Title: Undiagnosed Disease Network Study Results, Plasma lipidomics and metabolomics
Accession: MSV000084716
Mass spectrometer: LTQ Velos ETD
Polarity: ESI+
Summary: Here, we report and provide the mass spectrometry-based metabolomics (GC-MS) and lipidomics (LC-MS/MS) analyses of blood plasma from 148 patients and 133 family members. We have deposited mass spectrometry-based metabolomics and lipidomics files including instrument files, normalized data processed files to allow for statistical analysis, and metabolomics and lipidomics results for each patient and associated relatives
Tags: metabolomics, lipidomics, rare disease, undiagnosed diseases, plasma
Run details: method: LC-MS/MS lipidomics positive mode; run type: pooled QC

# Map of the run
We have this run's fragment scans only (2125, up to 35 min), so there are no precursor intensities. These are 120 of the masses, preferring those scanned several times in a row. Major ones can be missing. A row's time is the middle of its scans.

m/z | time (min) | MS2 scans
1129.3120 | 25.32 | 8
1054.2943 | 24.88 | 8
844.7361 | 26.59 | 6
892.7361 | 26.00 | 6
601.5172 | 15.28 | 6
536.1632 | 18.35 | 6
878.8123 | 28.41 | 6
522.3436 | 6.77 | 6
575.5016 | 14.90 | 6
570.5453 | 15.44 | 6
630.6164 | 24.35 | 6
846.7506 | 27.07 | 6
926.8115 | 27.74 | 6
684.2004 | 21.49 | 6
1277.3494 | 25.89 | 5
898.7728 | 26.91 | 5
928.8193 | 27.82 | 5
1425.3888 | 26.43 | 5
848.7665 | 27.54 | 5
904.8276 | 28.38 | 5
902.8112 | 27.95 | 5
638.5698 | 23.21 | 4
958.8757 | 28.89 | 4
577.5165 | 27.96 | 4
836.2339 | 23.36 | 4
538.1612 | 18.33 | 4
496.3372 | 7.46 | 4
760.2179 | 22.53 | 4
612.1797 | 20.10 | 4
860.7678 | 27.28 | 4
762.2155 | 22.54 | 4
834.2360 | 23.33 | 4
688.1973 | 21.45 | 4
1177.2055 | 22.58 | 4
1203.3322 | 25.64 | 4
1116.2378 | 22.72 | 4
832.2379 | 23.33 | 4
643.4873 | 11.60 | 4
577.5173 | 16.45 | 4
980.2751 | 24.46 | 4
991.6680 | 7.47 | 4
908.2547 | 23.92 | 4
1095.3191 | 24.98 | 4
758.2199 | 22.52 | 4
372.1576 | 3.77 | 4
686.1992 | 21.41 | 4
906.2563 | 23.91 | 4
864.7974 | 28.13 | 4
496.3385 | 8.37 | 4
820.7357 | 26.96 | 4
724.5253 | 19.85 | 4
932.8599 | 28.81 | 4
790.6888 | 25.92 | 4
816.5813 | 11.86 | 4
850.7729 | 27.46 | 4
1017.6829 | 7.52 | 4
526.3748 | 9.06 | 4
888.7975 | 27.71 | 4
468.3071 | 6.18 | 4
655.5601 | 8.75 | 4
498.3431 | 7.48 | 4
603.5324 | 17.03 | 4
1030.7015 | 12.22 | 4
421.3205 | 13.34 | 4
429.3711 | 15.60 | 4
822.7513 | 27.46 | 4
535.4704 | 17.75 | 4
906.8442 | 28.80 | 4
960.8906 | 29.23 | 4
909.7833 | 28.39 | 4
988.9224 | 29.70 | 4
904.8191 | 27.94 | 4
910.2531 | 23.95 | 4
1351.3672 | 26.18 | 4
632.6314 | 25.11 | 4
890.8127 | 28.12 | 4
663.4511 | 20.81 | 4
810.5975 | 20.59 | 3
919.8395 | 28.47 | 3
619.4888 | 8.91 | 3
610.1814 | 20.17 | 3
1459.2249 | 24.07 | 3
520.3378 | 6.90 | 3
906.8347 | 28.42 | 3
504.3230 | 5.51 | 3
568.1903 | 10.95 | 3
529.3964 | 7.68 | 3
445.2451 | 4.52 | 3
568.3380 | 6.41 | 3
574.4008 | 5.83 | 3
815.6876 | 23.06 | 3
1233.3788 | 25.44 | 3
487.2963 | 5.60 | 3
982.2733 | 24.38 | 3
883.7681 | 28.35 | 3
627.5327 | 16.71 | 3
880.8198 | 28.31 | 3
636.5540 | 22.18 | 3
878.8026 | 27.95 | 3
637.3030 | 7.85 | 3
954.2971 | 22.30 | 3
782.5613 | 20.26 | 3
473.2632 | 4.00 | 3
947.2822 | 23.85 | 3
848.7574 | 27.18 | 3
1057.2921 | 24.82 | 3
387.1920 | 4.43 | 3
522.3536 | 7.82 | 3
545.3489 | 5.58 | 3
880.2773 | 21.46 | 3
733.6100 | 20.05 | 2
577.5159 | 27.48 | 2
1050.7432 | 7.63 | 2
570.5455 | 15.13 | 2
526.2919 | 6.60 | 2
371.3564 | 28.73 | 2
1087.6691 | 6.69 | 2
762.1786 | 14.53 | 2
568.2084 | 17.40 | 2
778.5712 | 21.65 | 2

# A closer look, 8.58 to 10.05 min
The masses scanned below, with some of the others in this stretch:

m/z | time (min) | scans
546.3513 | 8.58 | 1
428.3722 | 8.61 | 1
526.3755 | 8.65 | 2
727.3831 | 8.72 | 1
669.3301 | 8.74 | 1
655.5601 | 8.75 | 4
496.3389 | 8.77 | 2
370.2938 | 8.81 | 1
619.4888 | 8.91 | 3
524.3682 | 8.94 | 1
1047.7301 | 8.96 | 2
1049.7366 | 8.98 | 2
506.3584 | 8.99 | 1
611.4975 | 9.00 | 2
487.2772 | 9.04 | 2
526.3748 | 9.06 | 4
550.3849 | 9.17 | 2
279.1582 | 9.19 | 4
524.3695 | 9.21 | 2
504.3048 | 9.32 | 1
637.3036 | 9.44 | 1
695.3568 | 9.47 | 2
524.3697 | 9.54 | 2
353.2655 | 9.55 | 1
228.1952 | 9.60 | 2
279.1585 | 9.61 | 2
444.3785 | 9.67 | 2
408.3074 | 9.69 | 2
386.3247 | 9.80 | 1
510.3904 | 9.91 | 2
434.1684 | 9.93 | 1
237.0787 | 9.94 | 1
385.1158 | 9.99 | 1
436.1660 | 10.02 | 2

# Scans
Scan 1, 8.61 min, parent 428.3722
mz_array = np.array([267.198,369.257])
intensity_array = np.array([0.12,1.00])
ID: Ion formula probably C25H50NO4+. Much of the strong signal is not assigned to this ion.

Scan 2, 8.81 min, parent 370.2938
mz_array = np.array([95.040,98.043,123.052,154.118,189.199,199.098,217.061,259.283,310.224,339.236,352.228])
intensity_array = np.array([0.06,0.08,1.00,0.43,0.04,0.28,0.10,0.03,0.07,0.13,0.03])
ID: Ion formula probably C21H40NO4+.

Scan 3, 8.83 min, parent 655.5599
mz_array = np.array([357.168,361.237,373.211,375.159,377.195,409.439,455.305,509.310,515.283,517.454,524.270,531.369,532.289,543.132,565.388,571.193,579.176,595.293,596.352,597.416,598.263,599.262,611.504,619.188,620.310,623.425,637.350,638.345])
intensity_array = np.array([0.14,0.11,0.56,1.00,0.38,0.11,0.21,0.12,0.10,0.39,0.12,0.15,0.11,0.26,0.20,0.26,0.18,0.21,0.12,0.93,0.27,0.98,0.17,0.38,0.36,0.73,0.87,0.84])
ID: Ion formula probably C38H75N2O6+. A better scan would help confirm this.

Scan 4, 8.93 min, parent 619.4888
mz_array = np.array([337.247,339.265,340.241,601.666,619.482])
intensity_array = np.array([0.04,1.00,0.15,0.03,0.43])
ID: Ion formula probably C36H68NaO6+. A better scan would help confirm this.

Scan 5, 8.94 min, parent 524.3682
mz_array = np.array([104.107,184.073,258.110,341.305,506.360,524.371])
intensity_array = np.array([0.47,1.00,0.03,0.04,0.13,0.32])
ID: LPC 18:0, C26H54NO7P, [M+H]+; lysophosphatidylcholine by its class-specific fragments.
Peak assignments:
- 104.107 C5H14NO+
- 184.073 C5H15NO4P+
- 506.360 C26H53NO6P+
- 524.371 precursor

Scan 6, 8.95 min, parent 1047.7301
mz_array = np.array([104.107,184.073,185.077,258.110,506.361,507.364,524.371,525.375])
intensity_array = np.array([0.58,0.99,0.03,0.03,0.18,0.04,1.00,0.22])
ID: Comes out with scan 5, and the two masses fit one molecule, C26H54NO7P, as [M+H]+ there and [2M+H]+ here. So this ion is probably C52H109N2O14P2+.
Peak assignments:
- 104.107 C5H14NO+
- 184.073 C5H15NO4P+

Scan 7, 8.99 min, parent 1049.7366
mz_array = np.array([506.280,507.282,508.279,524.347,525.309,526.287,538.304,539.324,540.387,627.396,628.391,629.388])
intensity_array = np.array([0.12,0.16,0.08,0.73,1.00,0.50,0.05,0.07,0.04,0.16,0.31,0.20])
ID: Ion formula C52H109N2O14P2+; adduct and structure open. What was isolated is the M+2 isotope of that ion.

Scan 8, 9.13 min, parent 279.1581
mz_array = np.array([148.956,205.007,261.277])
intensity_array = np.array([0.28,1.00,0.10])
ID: Ion formula C16H23O4+; adduct and structure open. A better scan would help confirm this. Much of the strong signal is not assigned to this ion.

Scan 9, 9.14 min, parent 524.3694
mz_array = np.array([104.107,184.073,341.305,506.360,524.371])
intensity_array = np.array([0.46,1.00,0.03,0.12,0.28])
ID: Lipid: LPC 18:0 (C26H54NO7P, [M+H]+).
Peak assignments:
- 104.107 C5H14NO+
- 184.073 C5H15NO4P+
- 506.360 C26H53NO6P+
- 524.371 precursor

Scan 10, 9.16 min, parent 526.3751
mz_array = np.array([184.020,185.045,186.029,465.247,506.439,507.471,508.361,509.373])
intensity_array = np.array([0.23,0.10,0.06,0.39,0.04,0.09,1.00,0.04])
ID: Ion formula C26H55NO7P+; adduct and structure open. What was isolated is the M+2 isotope of that ion.

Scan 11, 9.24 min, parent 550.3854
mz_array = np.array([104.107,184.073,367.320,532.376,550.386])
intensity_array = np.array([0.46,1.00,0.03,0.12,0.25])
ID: Fragments are those of a lysophosphatidylcholine. Mass fits LPC 20:1, C28H56NO7P, as [M+H]+.
Peak assignments:
- 104.107 C5H14NO+
- 184.073 C5H15NO4P+
- 532.376 C28H55NO6P+
- 550.386 precursor

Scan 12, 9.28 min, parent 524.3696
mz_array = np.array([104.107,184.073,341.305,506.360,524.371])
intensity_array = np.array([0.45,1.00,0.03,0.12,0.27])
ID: Fragments are those of a lysophosphatidylcholine. Mass fits LPC 18:0, C26H54NO7P, as [M+H]+.
Peak assignments:
- 104.107 C5H14NO+
- 184.073 C5H15NO4P+
- 506.360 C26H53NO6P+
- 524.371 precursor

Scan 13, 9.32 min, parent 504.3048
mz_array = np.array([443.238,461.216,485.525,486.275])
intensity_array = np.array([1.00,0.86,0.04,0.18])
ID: Ion formula C23H48NNaO7P+; adduct and structure open. A better scan would help confirm this.

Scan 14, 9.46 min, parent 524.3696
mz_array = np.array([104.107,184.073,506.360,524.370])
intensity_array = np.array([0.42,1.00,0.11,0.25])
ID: LPC 18:0, C26H54NO7P, [M+H]+; lysophosphatidylcholine by its class-specific fragments. Branching and the place of the chain on the backbone are not determined.
Peak assignments:
- 104.107 C5H14NO+
- 184.073 C5H15NO4P+
- 506.360 C26H53NO6P+
- 524.370 precursor

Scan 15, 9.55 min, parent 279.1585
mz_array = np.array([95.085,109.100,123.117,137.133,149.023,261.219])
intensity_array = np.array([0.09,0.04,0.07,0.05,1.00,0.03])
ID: Ion C16H23O4+, likely [M+H]+ of C16H22O4; structure open. Class: Benzene and substituted derivatives.
Peak assignments:
- 95.085 C7H11+
- 123.117 C9H15+
- 137.133 C10H17+
- 149.023 C8H5O3+

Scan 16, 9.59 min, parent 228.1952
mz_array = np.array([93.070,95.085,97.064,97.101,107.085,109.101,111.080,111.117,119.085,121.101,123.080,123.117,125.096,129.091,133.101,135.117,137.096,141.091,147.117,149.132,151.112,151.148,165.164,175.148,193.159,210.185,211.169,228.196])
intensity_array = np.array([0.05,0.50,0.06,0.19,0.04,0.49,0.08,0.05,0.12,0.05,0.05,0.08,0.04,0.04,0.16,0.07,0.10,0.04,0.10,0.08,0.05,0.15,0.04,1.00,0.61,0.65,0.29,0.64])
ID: Ion formula C13H26NO2+; adduct and structure open. Class: Fatty Acyls.
Peak assignments:
- 93.070 C7H9+
- 95.085 C7H11+
- 97.064 C6H9O+
- 97.101 C7H13+
- 109.101 C8H13+
- 111.080 C7H11O+
- 111.117 C8H15+
- 119.085 C9H11+
- 121.101 C9H13+
- 123.080 C8H11O+
- 123.117 C9H15+
- 129.091 C7H13O2+
- 133.101 C10H13+
- 135.117 C10H15+
- 141.091 C8H13O2+
- 147.117 C11H15+
- 149.132 C11H17+
- 151.112 C10H15O+
- 151.148 C11H19+
- 165.164 C12H21+
- 175.148 C13H19+
- 193.159 C13H21O+
- 210.185 C13H24NO+
- 211.169 C13H23O2+
- 228.196 precursor

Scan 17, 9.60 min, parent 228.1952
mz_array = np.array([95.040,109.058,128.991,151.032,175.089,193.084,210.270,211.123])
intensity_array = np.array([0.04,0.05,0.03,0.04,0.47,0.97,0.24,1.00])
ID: Ion formula probably C13H26NO2+. A better scan would help confirm this. Much of the strong signal is not assigned to this ion.

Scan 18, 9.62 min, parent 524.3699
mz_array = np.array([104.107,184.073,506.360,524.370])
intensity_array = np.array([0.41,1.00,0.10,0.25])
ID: [M+H]+ of LPC 18:0, C26H54NO7P (rule-based lipid annotation). The spectrum gives chain length, not branching or attachment site.
Peak assignments:
- 104.107 C5H14NO+
- 184.073 C5H15NO4P+
- 506.360 C26H53NO6P+
- 524.370 precursor

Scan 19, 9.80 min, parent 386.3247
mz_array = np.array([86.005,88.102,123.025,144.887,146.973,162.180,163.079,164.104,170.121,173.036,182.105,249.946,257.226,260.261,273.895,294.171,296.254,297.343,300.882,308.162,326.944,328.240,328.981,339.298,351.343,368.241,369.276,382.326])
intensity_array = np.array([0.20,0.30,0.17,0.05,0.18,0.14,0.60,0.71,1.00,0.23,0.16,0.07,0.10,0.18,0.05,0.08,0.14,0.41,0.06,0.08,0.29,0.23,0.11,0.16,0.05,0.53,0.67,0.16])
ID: Ion formula probably C22H44NO4+. Much of the strong signal is not assigned to this ion.

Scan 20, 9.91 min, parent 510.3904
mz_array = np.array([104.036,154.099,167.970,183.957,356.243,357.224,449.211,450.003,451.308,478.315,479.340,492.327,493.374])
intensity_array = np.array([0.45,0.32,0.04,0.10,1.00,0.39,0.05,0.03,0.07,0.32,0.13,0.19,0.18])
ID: Ion formula C26H57NO6P+; adduct and structure open. A better scan would help confirm this.

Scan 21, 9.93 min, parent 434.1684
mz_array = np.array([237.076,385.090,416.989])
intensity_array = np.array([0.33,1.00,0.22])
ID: Ion formula probably C22H26F2N3O2S+. A better scan would help confirm this. Much of the strong signal is not assigned to this ion.

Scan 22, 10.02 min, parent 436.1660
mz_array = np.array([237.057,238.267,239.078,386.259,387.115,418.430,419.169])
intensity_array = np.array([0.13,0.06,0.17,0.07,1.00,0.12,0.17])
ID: Ion formula probably C24H23FN3O4+. A better scan would help confirm this.
Peak assignments:
- 387.115 C23H16FN2O3+
Candidates for C24H22FN3O4 [M+H]+, with the chance of each:
- Exatecan, CCC1(O)C(=O)OCc2c1cc1n(c2=O)Cc2c-1nc1cc(F)c(C)c3c1c2C(N)CC3 (0.15)
- other (0.85)

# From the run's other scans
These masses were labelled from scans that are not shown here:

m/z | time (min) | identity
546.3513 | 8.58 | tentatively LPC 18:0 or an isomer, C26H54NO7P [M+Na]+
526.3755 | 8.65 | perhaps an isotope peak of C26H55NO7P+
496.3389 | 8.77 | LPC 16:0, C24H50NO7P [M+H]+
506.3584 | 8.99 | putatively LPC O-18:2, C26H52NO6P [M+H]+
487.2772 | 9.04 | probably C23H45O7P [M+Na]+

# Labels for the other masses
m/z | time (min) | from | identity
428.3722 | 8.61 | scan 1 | tentatively C25H50NO4+ (the spectrum may be mixed)
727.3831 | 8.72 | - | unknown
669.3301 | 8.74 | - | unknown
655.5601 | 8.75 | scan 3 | tentatively C38H75N2O6+
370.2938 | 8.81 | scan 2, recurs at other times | tentatively C21H40NO4+ (perhaps background, or a peak's tail)
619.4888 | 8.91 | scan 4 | tentatively C36H68NaO6+
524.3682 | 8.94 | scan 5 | LPC 18:0, C26H54NO7P [M+H]+
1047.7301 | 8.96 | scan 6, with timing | probably [2M+H]+ of the molecule that gives 524.3682 (LPC 18:0)
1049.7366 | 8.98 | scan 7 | perhaps an isotope peak of C52H109N2O14P2+
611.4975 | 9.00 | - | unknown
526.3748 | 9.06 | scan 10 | perhaps an isotope peak of C26H55NO7P+
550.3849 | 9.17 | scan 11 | LPC 20:1, C28H56NO7P [M+H]+
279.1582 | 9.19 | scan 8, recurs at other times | probably C16H23O4+ (the spectrum may be mixed) (perhaps background, or a peak's tail)
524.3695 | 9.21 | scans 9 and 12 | LPC 18:0, C26H54NO7P [M+H]+
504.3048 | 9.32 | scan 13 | probably C23H48NNaO7P+
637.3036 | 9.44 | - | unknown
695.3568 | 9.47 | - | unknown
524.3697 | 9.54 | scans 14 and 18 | LPC 18:0, C26H54NO7P [M+H]+
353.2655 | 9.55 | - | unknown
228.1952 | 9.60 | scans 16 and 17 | C13H26NO2+
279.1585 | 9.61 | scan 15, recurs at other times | probably C16H22O4 [M+H]+ (perhaps background, or a peak's tail)
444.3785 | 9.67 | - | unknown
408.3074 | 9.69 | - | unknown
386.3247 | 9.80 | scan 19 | tentatively C22H44NO4+ (the spectrum may be mixed)
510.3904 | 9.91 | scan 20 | probably C26H57NO6P+
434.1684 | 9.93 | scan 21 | tentatively C22H26F2N3O2S+ (the spectrum may be mixed)
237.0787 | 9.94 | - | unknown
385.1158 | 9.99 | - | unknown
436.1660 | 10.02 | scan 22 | tentatively C24H23FN3O4+

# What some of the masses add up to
- At 8.94 min, 2 masses probably come from one molecule, LPC 18:0 (C26H54NO7P): 524.3682 [M+H]+ and 1047.7301 [2M+H]+.